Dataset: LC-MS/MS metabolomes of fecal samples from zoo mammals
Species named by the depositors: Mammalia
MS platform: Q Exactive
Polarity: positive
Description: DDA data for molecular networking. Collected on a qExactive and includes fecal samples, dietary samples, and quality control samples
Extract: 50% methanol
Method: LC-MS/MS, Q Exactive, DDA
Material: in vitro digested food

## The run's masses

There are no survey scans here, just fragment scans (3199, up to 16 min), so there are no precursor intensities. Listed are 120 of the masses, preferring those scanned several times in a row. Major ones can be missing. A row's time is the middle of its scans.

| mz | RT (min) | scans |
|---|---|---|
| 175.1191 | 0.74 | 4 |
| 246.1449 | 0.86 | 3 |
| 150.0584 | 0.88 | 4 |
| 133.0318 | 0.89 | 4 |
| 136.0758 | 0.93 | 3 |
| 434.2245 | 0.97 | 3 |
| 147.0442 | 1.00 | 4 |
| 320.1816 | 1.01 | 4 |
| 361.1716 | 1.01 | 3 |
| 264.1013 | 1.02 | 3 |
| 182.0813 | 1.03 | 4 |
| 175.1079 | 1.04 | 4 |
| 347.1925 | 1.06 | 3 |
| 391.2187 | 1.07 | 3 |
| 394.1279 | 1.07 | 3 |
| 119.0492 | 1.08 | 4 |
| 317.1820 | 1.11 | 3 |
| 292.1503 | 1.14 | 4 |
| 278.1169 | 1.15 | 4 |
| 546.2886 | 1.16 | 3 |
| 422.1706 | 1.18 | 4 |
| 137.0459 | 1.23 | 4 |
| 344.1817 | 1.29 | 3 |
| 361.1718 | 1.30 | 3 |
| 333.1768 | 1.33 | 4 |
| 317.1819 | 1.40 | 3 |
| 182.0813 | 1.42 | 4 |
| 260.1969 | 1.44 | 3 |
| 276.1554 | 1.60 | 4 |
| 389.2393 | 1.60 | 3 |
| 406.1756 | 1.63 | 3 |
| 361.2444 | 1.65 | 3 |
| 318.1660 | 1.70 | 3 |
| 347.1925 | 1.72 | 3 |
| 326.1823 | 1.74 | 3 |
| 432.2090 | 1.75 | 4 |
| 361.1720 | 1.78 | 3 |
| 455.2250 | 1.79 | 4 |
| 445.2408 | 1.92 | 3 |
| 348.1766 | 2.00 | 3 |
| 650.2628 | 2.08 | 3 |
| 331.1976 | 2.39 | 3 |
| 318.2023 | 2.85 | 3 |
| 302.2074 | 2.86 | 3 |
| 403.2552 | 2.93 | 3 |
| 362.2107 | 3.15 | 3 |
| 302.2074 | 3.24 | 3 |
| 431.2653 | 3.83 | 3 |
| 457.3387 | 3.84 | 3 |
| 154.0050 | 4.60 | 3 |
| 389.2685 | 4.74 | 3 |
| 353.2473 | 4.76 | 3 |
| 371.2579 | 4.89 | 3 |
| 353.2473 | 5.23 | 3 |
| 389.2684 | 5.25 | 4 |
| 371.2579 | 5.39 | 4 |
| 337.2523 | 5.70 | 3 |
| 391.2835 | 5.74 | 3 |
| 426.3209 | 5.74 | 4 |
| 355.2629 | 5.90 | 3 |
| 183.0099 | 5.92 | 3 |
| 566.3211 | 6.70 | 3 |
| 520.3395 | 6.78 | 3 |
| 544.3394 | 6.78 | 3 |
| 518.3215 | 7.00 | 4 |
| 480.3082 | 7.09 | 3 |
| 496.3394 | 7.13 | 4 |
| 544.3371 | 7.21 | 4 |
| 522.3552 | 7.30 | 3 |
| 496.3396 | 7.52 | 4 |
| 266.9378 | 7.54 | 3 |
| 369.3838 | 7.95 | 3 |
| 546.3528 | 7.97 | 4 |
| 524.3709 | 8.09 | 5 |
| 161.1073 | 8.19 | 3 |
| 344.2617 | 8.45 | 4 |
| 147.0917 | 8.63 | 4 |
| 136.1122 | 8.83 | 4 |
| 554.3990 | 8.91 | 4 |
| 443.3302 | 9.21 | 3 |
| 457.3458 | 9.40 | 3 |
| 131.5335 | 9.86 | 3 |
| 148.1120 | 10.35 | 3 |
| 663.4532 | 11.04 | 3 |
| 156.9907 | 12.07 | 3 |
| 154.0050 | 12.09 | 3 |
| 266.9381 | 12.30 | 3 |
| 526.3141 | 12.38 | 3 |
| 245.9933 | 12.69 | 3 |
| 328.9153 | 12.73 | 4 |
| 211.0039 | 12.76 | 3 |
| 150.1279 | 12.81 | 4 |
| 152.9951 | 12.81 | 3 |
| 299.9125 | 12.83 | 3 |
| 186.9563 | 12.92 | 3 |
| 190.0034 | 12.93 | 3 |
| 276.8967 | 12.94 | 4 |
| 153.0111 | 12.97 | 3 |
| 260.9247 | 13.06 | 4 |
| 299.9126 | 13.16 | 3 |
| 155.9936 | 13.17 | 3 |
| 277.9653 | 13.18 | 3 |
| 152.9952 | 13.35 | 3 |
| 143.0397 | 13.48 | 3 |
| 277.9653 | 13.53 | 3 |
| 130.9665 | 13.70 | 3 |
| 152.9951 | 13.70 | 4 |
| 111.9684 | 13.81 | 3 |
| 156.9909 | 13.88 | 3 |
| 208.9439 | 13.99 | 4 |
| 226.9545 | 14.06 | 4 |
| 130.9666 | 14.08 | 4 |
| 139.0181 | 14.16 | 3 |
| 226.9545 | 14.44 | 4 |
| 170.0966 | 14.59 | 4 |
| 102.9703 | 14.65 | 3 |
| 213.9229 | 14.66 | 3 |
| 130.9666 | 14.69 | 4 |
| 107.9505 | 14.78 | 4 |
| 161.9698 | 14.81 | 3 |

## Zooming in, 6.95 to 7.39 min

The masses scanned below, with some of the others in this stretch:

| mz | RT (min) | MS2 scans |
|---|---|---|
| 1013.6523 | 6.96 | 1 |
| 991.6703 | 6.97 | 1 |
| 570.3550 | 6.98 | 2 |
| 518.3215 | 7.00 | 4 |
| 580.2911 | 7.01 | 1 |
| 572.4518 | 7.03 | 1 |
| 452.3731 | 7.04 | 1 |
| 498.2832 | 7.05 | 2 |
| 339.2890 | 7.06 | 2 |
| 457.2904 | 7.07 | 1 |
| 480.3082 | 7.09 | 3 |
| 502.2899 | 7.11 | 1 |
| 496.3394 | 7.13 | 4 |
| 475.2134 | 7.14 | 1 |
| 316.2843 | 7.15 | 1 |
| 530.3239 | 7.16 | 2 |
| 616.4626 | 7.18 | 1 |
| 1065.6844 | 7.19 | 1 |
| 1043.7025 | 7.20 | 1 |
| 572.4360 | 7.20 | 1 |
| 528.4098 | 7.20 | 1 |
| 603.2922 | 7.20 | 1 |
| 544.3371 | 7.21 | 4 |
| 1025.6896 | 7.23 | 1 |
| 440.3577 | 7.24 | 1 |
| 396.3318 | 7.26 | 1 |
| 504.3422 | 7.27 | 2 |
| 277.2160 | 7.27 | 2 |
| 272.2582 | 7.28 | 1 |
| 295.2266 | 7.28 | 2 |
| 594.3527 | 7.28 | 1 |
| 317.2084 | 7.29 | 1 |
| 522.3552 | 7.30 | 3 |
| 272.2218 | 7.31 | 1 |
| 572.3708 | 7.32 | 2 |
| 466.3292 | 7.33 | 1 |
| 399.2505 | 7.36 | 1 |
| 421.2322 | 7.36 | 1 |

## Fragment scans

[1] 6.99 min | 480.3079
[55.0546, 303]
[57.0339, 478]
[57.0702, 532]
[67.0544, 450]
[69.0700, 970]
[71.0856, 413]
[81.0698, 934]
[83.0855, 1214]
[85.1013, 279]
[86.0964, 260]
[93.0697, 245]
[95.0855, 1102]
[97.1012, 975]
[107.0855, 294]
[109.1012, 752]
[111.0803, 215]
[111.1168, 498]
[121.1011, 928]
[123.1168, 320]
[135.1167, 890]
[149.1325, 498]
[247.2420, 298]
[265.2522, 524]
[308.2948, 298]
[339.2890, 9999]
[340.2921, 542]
Assigned product ions: 339.2890 C21H39O3+, 97.1012 C7H13+, 95.0855 C7H11+, 83.0855 C6H11+, 81.0698 C6H9+, 69.0700 C5H9+. Level 3: LPE 18:1 | C23H46NO7P | [M+H]+. Double-bond position and branching are not determined.

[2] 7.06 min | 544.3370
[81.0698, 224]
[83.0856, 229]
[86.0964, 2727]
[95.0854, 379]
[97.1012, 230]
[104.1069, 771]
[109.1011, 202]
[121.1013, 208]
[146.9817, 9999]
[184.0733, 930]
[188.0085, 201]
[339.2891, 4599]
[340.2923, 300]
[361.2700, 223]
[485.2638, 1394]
Precursor loses C3H9N to 485.2638. Likely the lipid LPC 18:1 (C26H52NO7P, [M+Na]+).

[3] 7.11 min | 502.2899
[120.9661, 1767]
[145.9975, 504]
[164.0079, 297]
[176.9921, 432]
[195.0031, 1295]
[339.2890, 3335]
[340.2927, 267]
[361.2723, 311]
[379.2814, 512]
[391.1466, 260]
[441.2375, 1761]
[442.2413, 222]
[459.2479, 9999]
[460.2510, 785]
Elutes with scan 1, and the two masses fit one molecule, C23H46NO7P, as [M+H]+ there and [M+Na]+ here. Fragments: 459.2479 C21H41NaO7P+, 441.2375 C21H39NaO6P+, 339.2890 C21H39O3+, 195.0031 C3H9NaO6P+. Lipid LPE 18:1 (C23H46NO7P, [M+Na]+), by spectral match. Double-bond position and branching are not determined. (lysophosphatidylethanolamine)

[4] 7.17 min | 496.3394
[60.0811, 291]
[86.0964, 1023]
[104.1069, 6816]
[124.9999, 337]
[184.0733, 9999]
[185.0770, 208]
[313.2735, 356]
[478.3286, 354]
Peaks explained: 184.0733 C5H15NO4P+, 104.1069 C5H14NO+, 86.0964 C5H12N+. lysophosphatidylcholine; LPC 16:0; C24H50NO7P; [M+H]+. The spectrum gives chain length, not branching or attachment site.

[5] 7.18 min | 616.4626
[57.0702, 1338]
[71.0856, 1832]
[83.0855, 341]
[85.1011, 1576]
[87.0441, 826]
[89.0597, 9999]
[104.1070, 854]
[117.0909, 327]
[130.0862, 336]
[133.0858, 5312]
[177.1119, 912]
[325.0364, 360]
Fragments: 133.0858 C6H13O3+, 89.0597 C4H9O2+, 85.1011 C6H13+, 71.0856 C5H11+. Ion C30H66NO11+, likely [M+NH4]+ of C30H62O11; structure open. Likely class: Organooxygen compounds.
Structure candidates for C30H62O11 [M+NH4]+, most likely first: 0.46 CCCCCCCCCCOCCOCCOCCOCCOCCOCCOCCOCCOCCOCCO; 0.54 other

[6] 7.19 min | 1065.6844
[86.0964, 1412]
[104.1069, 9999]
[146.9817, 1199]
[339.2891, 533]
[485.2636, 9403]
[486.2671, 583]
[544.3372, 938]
Comes out with scan 2, and together they fit one molecule, C26H52NO7P, as [M+Na]+ there and [2M+Na]+ here. So this ion is probably C52H104N2NaO14P2+.

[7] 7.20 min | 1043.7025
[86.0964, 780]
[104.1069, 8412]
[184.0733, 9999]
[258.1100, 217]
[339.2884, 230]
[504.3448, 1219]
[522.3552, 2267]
Appears at about the same time as scan 2, and the two masses fit one molecule, C26H52NO7P, as [M+Na]+ there and [2M+H]+ here. The ion is then C52H105N2O14P2+.

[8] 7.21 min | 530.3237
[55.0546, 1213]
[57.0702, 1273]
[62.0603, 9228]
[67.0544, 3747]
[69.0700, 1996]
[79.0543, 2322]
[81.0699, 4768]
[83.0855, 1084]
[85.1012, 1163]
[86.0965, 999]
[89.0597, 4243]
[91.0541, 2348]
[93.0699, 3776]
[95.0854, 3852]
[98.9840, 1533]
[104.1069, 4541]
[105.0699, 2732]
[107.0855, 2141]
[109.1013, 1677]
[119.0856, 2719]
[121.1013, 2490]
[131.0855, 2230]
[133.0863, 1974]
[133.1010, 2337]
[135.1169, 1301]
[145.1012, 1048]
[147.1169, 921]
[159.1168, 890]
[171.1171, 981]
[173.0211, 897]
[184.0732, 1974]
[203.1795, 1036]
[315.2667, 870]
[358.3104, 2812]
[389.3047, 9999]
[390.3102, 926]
Peaks explained: 389.3047 C25H41O3+, 104.1069 C5H14NO+, 81.0699 C6H9+, 62.0603 C2H8NO+. Composition C27H49NO7P+; not identified further. Likely class: Glycerophospholipids.

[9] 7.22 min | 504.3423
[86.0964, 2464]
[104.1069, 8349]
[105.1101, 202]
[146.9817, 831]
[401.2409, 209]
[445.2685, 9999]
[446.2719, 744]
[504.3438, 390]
Precursor loses C3H9N to 445.2685. Fragments: 445.2685 C21H43NaO6P+, 104.1069 C5H14NO+, 86.0964 C5H12N+. Tentatively the lipid LPC O-16:0 (C24H52NO6P, [M+Na]+).

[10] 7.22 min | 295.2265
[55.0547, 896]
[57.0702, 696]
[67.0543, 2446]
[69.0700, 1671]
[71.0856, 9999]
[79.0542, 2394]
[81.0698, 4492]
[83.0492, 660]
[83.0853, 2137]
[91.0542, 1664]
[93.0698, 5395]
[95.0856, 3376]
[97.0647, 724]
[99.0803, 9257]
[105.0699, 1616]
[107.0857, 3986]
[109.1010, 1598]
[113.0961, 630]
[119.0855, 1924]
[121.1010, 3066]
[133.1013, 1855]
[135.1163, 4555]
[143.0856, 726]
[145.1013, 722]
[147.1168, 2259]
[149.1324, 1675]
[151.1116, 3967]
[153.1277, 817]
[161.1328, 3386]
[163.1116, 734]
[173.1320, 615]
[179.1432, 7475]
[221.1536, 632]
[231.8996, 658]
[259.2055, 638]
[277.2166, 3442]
Peaks explained: 179.1432 C12H19O+, 99.0803 C6H11O+, 71.0856 C5H11+. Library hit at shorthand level: FA 18:3;O | C18H30O3 | [M+H]+. The places of the oxygens and of any double bond are not determined. Belongs to fatty acid.

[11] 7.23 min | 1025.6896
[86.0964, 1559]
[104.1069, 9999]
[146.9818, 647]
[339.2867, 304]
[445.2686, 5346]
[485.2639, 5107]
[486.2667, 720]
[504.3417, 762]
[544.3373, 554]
By mass alone: 104.1069 C5H14NO+, 86.0964 C5H12N+. Commonly read as 104.1069 (choline), though other structures fit.

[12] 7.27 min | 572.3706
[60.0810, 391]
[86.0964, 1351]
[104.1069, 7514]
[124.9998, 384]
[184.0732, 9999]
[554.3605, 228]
Fragment formulas: 184.0732 C5H15NO4P+, 104.1069 C5H14NO+. lysophosphatidylcholine; LPC 22:4; C30H54NO7P; [M+H]+.

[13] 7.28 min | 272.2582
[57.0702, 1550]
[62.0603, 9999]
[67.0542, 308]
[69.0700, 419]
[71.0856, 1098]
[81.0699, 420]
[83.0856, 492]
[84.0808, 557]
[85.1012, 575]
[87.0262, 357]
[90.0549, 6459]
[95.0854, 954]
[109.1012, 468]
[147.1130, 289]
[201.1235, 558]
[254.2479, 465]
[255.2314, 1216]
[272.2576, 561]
Assigned product ions: 90.0549 C3H8NO2+, 62.0603 C2H8NO+, 57.0702 C4H9+. Fragments are those of a N-acylethanolamine. Mass fits NAE 14:0, C16H33NO2, as [M+H]+. The spectrum gives chain length, not branching or attachment site.

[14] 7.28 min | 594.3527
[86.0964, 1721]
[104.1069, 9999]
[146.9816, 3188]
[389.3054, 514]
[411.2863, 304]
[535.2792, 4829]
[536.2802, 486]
Elutes with scan 12, and the two masses fit one molecule, C30H54NO7P, as [M+H]+ there and [M+Na]+ here. Precursor loses C3H9N to 535.2792. Peaks explained: 535.2792 C27H45NaO7P+, 146.9816 C2H5NaO4P+, 104.1069 C5H14NO+, 86.0964 C5H12N+. Tentatively the lipid LPC 22:4 (C30H54NO7P, [M+Na]+).

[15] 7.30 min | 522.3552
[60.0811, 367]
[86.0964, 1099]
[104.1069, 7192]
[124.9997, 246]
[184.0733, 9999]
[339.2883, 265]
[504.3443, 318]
Assigned product ions: 184.0733 C5H15NO4P+, 104.1069 C5H14NO+, 86.0964 C5H12N+. LPC 18:1, C26H52NO7P, [M+H]+; lysophosphatidylcholine by its class-specific fragments. Double-bond position and branching are not determined.

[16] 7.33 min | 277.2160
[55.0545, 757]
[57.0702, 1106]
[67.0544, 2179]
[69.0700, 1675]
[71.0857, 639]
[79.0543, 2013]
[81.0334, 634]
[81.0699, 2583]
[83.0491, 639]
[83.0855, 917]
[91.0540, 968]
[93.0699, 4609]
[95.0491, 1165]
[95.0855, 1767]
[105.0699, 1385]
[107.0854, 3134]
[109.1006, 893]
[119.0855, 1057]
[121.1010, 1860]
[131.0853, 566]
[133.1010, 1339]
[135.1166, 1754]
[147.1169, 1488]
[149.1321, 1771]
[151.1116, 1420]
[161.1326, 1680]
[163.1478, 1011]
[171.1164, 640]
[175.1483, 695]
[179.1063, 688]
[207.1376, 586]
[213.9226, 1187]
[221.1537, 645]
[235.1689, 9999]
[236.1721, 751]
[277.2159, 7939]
Appears at about the same time as scan 10, and together they fit one molecule, C18H30O3, as [M+H]+ there and [M+H-H2O]+ here. The ion is then C18H29O2+.

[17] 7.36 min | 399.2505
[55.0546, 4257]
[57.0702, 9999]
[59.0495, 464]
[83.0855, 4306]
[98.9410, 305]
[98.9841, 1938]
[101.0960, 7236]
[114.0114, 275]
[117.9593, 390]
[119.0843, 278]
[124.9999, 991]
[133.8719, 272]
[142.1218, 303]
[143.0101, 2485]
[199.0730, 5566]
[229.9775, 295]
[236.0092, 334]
Fragment formulas: 101.0960 C6H13O+, 57.0702 C4H9+. Neutral formula C18H39O7P ([M+H]+); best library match Tri(butoxyethyl)phosphate, SMILES CCCCOCCOP(=O)(OCCOCCCC)OCCOCCCC. Isomers are not excluded. Belongs to Organic acids and derivatives > Organic phosphoric acids and derivatives.

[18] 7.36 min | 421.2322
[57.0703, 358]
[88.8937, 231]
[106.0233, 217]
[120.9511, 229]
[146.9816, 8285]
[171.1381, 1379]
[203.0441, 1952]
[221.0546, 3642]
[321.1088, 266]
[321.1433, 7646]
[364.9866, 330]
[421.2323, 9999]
Elutes with scan 17, and together they fit one molecule, C18H39O7P, as [M+H]+ there and [M+Na]+ here. The ion is then C18H39NaO7P+.
Structure candidates for C18H39O7P [M+Na]+, most likely first: 0.17 Tri(butoxyethyl)phosphate, CCCCOCCOP(=O)(OCCOCCCC)OCCOCCCC; 0.83 other

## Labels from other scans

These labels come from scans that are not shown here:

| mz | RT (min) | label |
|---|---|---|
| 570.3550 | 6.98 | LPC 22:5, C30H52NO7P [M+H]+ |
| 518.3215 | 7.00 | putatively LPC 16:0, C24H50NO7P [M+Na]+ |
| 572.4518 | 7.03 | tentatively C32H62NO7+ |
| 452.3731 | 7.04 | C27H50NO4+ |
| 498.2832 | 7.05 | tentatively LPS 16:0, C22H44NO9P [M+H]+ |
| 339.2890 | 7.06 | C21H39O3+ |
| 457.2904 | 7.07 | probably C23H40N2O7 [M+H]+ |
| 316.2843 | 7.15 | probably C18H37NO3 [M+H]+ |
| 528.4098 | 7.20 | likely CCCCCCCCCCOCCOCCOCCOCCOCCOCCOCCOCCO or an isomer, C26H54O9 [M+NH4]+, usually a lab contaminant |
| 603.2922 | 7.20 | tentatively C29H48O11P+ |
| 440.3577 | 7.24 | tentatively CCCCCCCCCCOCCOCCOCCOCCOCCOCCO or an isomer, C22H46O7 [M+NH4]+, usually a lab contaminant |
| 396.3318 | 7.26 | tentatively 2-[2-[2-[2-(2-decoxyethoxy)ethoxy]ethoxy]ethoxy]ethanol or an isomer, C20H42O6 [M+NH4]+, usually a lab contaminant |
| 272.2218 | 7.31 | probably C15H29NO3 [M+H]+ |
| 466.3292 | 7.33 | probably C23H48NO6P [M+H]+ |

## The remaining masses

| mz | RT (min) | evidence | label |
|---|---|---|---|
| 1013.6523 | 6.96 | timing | probably [2M+Na]+ of the molecule that gives 518.3215 (putatively LPC 16:0) |
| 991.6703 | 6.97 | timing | probably [2M+H]+ of the molecule that gives 518.3215 (putatively LPC 16:0) |
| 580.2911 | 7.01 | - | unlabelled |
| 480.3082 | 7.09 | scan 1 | LPE 18:1, C23H46NO7P [M+H]+ |
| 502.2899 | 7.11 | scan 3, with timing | probably [M+Na]+ of the molecule that gives 480.3082 (LPE 18:1) |
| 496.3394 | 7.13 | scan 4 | LPC 16:0, C24H50NO7P [M+H]+ |
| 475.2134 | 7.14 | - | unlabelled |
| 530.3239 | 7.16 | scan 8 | C27H49NO7P+ |
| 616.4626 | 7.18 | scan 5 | probably C30H62O11 [M+NH4]+ |
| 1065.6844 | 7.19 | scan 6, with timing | probably [2M+Na]+ of the molecule that gives 544.3371 (likely LPC 18:1) |
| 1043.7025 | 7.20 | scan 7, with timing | probably [2M+H]+ of the molecule that gives 544.3371 (likely LPC 18:1) |
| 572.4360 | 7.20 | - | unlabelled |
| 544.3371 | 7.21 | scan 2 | likely LPC 18:1, C26H52NO7P [M+Na]+ |
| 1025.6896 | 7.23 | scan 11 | unlabelled |
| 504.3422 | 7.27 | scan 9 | tentatively LPC O-16:0, C24H52NO6P [M+Na]+ |
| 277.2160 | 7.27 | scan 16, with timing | probably [M+H-H2O]+ of the molecule that gives 295.2266 (putatively FA 18:3;O) |
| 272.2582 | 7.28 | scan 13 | NAE 14:0, C16H33NO2 [M+H]+ |
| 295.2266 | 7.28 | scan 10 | putatively FA 18:3;O, C18H30O3 [M+H]+ |
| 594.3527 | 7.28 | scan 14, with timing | probably [M+Na]+ of the molecule that gives 572.3708 (LPC 22:4) |
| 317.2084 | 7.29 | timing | probably [M+Na]+ of the molecule that gives 295.2266 (putatively FA 18:3;O) |
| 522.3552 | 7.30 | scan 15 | LPC 18:1, C26H52NO7P [M+H]+ |
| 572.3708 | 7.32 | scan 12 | LPC 22:4, C30H54NO7P [M+H]+ |
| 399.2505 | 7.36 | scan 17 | putatively Tri(butoxyethyl)phosphate, C18H39O7P [M+H]+, usually a lab contaminant |
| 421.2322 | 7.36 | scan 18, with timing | probably [M+Na]+ of the molecule that gives 399.2505 (putatively Tri(butoxyethyl)phosphate), usually a lab contaminant |

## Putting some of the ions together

- At 7.00 min, 3 masses probably come from one molecule, putatively LPC 16:0 (C24H50NO7P): 518.3215 [M+Na]+, 991.6703 [2M+H]+ and 1013.6523 [2M+Na]+.
- At 7.09 min, 2 masses probably come from one molecule, LPE 18:1 (C23H46NO7P): 480.3082 [M+H]+ and 502.2899 [M+Na]+.
- At 7.21 min, 3 masses probably come from one molecule, likely LPC 18:1 (C26H52NO7P): 544.3371 [M+Na]+, 1043.7025 [2M+H]+ and 1065.6844 [2M+Na]+.
- At 7.28 min, 3 masses probably come from one molecule, putatively FA 18:3;O (C18H30O3): 295.2266 [M+H]+, 317.2084 [M+Na]+ and 277.2160 [M+H-H2O]+.
- At 7.32 min, 2 masses probably come from one molecule, LPC 22:4 (C30H54NO7P): 572.3708 [M+H]+ and 594.3527 [M+Na]+.
- At 7.36 min, 2 masses probably come from one molecule, putatively Tri(butoxyethyl)phosphate (C18H39O7P), usually a lab contaminant: 399.2505 [M+H]+ and 421.2322 [M+Na]+.